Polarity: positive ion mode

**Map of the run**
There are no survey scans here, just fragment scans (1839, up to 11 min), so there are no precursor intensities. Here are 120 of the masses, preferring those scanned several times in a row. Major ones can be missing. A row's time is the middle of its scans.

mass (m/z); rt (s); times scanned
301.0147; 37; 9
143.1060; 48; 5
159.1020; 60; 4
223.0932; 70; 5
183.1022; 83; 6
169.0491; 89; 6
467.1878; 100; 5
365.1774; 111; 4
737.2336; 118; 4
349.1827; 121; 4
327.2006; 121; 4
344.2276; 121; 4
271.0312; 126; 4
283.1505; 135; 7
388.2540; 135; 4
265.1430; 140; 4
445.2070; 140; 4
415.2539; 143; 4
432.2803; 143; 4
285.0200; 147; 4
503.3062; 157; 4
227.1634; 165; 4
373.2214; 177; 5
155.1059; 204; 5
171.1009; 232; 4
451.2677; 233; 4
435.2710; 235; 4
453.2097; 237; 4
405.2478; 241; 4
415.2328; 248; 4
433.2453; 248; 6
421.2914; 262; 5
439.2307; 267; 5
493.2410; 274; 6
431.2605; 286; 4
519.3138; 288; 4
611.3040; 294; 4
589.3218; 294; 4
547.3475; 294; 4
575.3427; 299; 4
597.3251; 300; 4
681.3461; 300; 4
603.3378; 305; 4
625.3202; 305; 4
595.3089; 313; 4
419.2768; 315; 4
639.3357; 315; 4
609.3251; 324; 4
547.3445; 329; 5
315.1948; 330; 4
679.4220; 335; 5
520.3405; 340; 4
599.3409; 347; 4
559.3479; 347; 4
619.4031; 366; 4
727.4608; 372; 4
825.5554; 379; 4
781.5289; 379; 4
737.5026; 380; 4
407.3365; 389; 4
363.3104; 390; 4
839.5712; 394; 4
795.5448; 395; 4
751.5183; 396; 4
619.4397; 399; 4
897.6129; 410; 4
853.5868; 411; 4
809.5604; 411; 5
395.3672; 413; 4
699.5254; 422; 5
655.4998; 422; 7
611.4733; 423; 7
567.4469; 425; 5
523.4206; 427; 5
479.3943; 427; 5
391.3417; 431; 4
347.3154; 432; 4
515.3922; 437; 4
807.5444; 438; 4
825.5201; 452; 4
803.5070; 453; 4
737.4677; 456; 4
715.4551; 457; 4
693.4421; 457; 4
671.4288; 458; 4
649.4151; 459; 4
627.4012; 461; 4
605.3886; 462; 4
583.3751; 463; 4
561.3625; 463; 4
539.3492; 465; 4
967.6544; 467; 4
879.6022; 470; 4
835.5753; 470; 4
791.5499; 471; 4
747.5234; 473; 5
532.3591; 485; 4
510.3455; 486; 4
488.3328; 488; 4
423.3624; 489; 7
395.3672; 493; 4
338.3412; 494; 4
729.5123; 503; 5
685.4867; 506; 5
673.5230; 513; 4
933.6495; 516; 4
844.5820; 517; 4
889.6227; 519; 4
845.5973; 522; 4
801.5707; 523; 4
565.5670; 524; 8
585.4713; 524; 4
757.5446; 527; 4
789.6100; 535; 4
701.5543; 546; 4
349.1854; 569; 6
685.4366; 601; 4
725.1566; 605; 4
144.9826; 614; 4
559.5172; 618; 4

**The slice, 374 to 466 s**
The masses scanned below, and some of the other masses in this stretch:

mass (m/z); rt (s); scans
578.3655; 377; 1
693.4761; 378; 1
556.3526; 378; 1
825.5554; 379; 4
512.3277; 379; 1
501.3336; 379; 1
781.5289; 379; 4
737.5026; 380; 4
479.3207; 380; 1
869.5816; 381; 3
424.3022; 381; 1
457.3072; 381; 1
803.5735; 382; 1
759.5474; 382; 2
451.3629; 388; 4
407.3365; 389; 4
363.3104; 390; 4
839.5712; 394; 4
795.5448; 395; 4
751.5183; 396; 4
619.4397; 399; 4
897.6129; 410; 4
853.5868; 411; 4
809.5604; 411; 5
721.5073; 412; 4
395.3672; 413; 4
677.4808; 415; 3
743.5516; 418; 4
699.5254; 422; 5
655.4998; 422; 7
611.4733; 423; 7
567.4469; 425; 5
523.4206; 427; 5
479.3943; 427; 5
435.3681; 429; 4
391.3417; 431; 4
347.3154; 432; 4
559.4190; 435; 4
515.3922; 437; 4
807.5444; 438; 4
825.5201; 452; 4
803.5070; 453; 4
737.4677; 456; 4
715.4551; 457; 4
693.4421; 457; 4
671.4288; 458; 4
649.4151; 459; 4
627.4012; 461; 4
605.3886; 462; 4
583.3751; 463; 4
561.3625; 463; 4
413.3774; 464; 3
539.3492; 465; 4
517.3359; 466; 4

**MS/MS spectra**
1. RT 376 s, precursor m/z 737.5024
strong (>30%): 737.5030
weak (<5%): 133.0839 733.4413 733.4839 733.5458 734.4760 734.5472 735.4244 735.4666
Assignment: Tentative composition C36H74NaO13+. A better scan would help confirm this.

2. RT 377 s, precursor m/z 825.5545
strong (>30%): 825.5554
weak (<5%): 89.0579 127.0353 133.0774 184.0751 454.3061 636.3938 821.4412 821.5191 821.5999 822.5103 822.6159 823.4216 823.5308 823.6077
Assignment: Tentative composition C40H82NaO15+. This ion alone may not settle the call.

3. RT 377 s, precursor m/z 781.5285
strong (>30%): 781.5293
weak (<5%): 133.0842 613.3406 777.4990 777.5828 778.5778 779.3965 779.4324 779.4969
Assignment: Tentative composition C38H78NaO14+. This ion alone may not settle the call.

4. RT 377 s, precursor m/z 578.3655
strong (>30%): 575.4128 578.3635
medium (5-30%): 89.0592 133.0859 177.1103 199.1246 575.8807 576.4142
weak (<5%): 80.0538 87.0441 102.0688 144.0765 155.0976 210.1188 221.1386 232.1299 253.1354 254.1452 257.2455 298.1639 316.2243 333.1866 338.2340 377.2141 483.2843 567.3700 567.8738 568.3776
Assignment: Low-mass fragments fit 133.0859 C6H13O3+, 89.0592 C4H9O2+. Often a marker: 133.0859 (polyethylene glycol unit); isomers are possible.

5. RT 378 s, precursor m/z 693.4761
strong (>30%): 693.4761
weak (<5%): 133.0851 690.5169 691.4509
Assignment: Ion formula C34H70NaO12+; adduct and structure open. This ion alone may not settle the call.

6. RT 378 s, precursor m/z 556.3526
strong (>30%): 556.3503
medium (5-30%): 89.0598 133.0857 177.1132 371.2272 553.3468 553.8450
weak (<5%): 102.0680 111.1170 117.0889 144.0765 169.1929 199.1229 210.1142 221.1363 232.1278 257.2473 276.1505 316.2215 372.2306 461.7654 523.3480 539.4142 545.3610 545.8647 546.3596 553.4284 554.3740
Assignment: Low-mass fragments fit 133.0857 C6H13O3+, 111.1170 C8H15+, 89.0598 C4H9O2+. Often a marker: 133.0857 (polyethylene glycol unit), 89.0598 (polyethylene glycol unit); isomers are possible.

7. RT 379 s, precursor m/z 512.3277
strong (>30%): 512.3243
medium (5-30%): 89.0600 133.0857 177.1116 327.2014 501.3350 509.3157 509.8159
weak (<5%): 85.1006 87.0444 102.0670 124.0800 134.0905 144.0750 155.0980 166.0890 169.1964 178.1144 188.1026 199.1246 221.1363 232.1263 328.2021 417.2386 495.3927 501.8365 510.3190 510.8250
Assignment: Low-mass fragments fit 133.0857 C6H13O3+, 89.0600 C4H9O2+, 87.0444 C4H7O2+, 85.1006 C6H13+. Often a marker: 133.0857 (polyethylene glycol unit), 89.0600 (polyethylene glycol unit); isomers are possible.

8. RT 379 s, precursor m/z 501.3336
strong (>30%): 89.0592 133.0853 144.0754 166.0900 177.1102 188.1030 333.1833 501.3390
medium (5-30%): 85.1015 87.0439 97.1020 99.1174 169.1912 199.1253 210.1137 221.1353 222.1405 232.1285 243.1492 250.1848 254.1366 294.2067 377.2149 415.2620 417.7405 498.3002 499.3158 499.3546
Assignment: Low-mass fragments fit 133.0853 C6H13O3+, 89.0592 C4H9O2+, 87.0439 C4H7O2+, 85.1015 C6H13+. Often a marker: 133.0853 (polyethylene glycol unit), 89.0592 (polyethylene glycol unit); isomers are possible.

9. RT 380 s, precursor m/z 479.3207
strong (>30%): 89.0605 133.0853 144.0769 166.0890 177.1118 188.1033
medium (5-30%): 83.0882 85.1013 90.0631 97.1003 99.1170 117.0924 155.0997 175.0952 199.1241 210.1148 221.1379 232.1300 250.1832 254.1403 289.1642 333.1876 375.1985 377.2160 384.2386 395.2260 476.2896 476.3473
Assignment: Low-mass fragments fit 133.0853 C6H13O3+, 99.1170 C7H15+, 97.1003 C7H13+, 85.1013 C6H13+. Often a marker: 133.0853 (polyethylene glycol unit); isomers are possible.

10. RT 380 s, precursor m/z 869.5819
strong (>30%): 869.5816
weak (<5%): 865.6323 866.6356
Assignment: Tentative composition C42H86NaO16+. This ion alone may not settle the call.

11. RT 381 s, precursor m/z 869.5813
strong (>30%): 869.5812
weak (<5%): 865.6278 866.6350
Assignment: Tentative composition C42H86NaO16+. This ion alone may not settle the call.

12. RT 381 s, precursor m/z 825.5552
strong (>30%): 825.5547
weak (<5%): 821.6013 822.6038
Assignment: Tentative composition C40H82NaO15+. This ion alone may not settle the call.

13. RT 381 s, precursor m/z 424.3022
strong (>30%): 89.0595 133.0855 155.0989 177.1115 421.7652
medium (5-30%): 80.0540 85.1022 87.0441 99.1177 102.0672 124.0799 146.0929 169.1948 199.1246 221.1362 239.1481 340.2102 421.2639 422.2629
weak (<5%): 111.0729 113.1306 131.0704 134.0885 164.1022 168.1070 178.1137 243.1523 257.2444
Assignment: Low-mass fragments fit 169.1948 C12H25+, 133.0855 C6H13O3+, 89.0595 C4H9O2+, 87.0441 C4H7O2+. Often a marker: 133.0855 (polyethylene glycol unit), 89.0595 (polyethylene glycol unit); isomers are possible.

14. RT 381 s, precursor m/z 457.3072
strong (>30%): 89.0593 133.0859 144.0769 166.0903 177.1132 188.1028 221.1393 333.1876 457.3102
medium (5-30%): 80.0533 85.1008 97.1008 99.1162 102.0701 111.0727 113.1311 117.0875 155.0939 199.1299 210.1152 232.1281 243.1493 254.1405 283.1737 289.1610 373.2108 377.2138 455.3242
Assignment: Low-mass fragments fit 133.0859 C6H13O3+, 99.1162 C7H15+, 97.1008 C7H13+, 89.0593 C4H9O2+, 85.1008 C6H13+. Often a marker: 133.0859 (polyethylene glycol unit), 89.0593 (polyethylene glycol unit); isomers are possible.

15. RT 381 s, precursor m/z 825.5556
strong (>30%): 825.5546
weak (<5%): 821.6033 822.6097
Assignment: Tentative composition C40H82NaO15+. This ion alone may not settle the call.

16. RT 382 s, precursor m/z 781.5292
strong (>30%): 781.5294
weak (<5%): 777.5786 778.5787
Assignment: Tentative composition C38H78NaO14+. This ion alone may not settle the call.

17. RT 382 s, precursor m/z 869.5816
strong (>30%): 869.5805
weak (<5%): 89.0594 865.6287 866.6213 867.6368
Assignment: Tentative composition C42H86NaO16+. This ion alone may not settle the call.

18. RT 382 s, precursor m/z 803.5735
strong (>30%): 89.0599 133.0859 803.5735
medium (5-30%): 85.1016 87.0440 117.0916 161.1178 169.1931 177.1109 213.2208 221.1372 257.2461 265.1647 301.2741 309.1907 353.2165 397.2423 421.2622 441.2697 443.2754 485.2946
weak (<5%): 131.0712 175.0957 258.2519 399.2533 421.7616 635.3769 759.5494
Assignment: Tentatively CCCCCCCCCCCCOCCOCCOCCOCCOCCOCCOCCOCCOCCOCCOCCOCCOCCOCCO or a related isomer (C40H82O15, [M+H]+). (p = 0.51).
Assigned peaks:
85.1016: C6H13+
87.0440: C4H7O2+
89.0599: C4H9O2+
133.0859: C6H13O3+
175.0957: C8H15O4+
177.1109: C8H17O4+
213.2208: C14H29O+
221.1372: C10H21O5+
257.2461: C16H33O2+
265.1647: C12H25O6+
309.1907: C14H29O7+
353.2165: C16H33O8+
397.2423: C18H37O9+
399.2533: C25H35O4+
441.2697: C20H41O10+
485.2946: C22H45O11+
803.5735: precursor
Possible structures for C40H82O15 [M+H]+ (probability):
CCCCCCCCCCCCOCCOCCOCCOCCOCCOCCOCCOCCOCCOCCOCCOCCOCCOCCO (0.38)
something else (0.62)

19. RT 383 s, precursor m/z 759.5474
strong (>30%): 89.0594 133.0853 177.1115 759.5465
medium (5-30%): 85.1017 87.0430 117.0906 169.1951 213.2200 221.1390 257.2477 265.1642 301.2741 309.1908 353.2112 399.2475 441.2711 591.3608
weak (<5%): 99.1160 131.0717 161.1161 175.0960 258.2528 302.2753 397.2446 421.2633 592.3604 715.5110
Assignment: Tentatively CCCCCCCCCCCCOCCOCCOCCOCCOCCOCCOCCOCCOCCOCCOCCOCCOCCO or a related isomer (C38H78O14, [M+H]+). (p = 0.51).
Assigned peaks:
85.1017: C6H13+
87.0430: C4H7O2+
89.0594: C4H9O2+
99.1160: C7H15+
117.0906: C6H13O2+
133.0853: C6H13O3+
161.1161: C8H17O3+
169.1951: C12H25+
175.0960: C8H15O4+
177.1115: C8H17O4+
213.2200: C14H29O+
257.2477: C16H33O2+
265.1642: C12H25O6+
309.1908: C14H29O7+
353.2112: C23H29O3+
759.5465: precursor
Possible structures for C38H78O14 [M+H]+ (probability):
CCCCCCCCCCCCOCCOCCOCCOCCOCCOCCOCCOCCOCCOCCOCCOCCOCCO (0.38)
something else (0.62)

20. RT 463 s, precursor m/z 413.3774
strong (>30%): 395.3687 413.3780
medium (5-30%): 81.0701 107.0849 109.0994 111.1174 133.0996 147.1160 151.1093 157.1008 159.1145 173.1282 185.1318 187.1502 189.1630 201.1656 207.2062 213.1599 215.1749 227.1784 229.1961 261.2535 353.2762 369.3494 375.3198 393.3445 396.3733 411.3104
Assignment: Tentative composition C29H49O+.

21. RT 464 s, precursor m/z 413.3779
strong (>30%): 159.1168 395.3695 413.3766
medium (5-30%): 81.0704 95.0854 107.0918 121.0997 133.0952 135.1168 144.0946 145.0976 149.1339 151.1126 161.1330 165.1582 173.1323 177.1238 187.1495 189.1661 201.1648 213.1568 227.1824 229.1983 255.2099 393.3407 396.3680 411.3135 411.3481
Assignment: Ion formula C29H49O+; adduct and structure open.

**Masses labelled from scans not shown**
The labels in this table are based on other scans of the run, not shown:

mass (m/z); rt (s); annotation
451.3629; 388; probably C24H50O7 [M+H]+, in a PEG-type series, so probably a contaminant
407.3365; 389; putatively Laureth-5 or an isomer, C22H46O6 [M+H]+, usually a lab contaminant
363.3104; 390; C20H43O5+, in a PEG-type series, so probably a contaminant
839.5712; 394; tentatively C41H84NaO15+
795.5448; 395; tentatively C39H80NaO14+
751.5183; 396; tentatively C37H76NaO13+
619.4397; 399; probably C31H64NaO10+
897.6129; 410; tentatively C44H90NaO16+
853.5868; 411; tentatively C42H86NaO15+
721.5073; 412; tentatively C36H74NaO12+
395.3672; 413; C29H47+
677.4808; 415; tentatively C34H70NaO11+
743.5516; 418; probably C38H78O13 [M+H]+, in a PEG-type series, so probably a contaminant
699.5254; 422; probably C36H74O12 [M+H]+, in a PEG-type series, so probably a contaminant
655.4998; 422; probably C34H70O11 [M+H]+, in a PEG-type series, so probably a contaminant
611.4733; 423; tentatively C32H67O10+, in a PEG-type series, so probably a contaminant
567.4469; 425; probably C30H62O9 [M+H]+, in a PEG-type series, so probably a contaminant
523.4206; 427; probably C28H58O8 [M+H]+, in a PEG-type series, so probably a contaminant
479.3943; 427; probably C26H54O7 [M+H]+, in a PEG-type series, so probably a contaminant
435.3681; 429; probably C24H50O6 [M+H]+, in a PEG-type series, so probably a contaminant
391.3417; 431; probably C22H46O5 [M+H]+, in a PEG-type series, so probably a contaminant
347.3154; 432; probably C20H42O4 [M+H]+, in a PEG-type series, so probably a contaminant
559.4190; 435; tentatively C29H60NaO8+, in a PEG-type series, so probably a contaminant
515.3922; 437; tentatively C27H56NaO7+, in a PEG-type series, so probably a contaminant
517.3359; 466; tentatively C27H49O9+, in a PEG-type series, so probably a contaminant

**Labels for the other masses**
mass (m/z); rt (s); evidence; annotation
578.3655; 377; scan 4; unknown
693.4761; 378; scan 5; probably C34H70NaO12+, in a PEG-type series, so probably a contaminant
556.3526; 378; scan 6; unknown
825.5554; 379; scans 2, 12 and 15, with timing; probably [M+Na]+ of the molecule that gives 803.5735 (C40H82O15), usually a lab contaminant
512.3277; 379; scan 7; unknown
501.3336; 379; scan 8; unknown
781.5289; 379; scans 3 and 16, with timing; probably [M+Na]+ of the molecule that gives 759.5474 (C38H78O14), usually a lab contaminant
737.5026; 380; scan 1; tentatively C36H74NaO13+, in a PEG-type series, so probably a contaminant
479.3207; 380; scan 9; unknown
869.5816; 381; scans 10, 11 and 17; tentatively C42H86NaO16+, in a PEG-type series, so probably a contaminant
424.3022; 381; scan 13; unknown
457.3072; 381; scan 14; unknown
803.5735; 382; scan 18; tentatively CCCCCCCCCCCCOCCOCCOCCOCCOCCOCCOCCOCCOCCOCCOCCOCCOCCOCCO or an isomer, C40H82O15 [M+H]+, usually a lab contaminant
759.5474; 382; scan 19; tentatively CCCCCCCCCCCCOCCOCCOCCOCCOCCOCCOCCOCCOCCOCCOCCOCCOCCO or an isomer, C38H78O14 [M+H]+, usually a lab contaminant
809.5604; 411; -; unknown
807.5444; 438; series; likely a PEG-type polymer or detergent, in a series with steps of C2H4O
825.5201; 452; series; likely a PEG-type polymer or detergent, in a series with steps of C2H4O
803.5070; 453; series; likely a PEG-type polymer or detergent, in a series with steps of C2H4O
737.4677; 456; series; likely a PEG-type polymer or detergent, in a series with steps of C2H4O
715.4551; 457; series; likely a PEG-type polymer or detergent, in a series with steps of C2H4O
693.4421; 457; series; likely a PEG-type polymer or detergent, in a series with steps of C2H4O
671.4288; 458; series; likely a PEG-type polymer or detergent, in a series with steps of C2H4O
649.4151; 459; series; likely a PEG-type polymer or detergent, in a series with steps of C2H4O
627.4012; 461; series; likely a PEG-type polymer or detergent, in a series with steps of C2H4O
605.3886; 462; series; likely a PEG-type polymer or detergent, in a series with steps of C2H4O
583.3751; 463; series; likely a PEG-type polymer or detergent, in a series with steps of C2H4O
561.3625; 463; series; likely a PEG-type polymer or detergent, in a series with steps of C2H4O
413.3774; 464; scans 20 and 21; tentatively C29H49O+
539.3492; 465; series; likely a PEG-type polymer or detergent, in a series with steps of C2H4O

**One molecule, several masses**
- At 382 s, 2 masses probably come from one molecule, tentatively CCCCCCCCCCCCOCCOCCOCCOCCOCCOCCOCCOCCOCCOCCOCCOCCOCCOCCO or an isomer (C40H82O15), usually a lab contaminant: 803.5735 [M+H]+ and 825.5554 [M+Na]+.
- At 382 s, 2 masses probably come from one molecule, tentatively CCCCCCCCCCCCOCCOCCOCCOCCOCCOCCOCCOCCOCCOCCOCCOCCOCCO or an isomer (C38H78O14), usually a lab contaminant: 759.5474 [M+H]+ and 781.5289 [M+Na]+.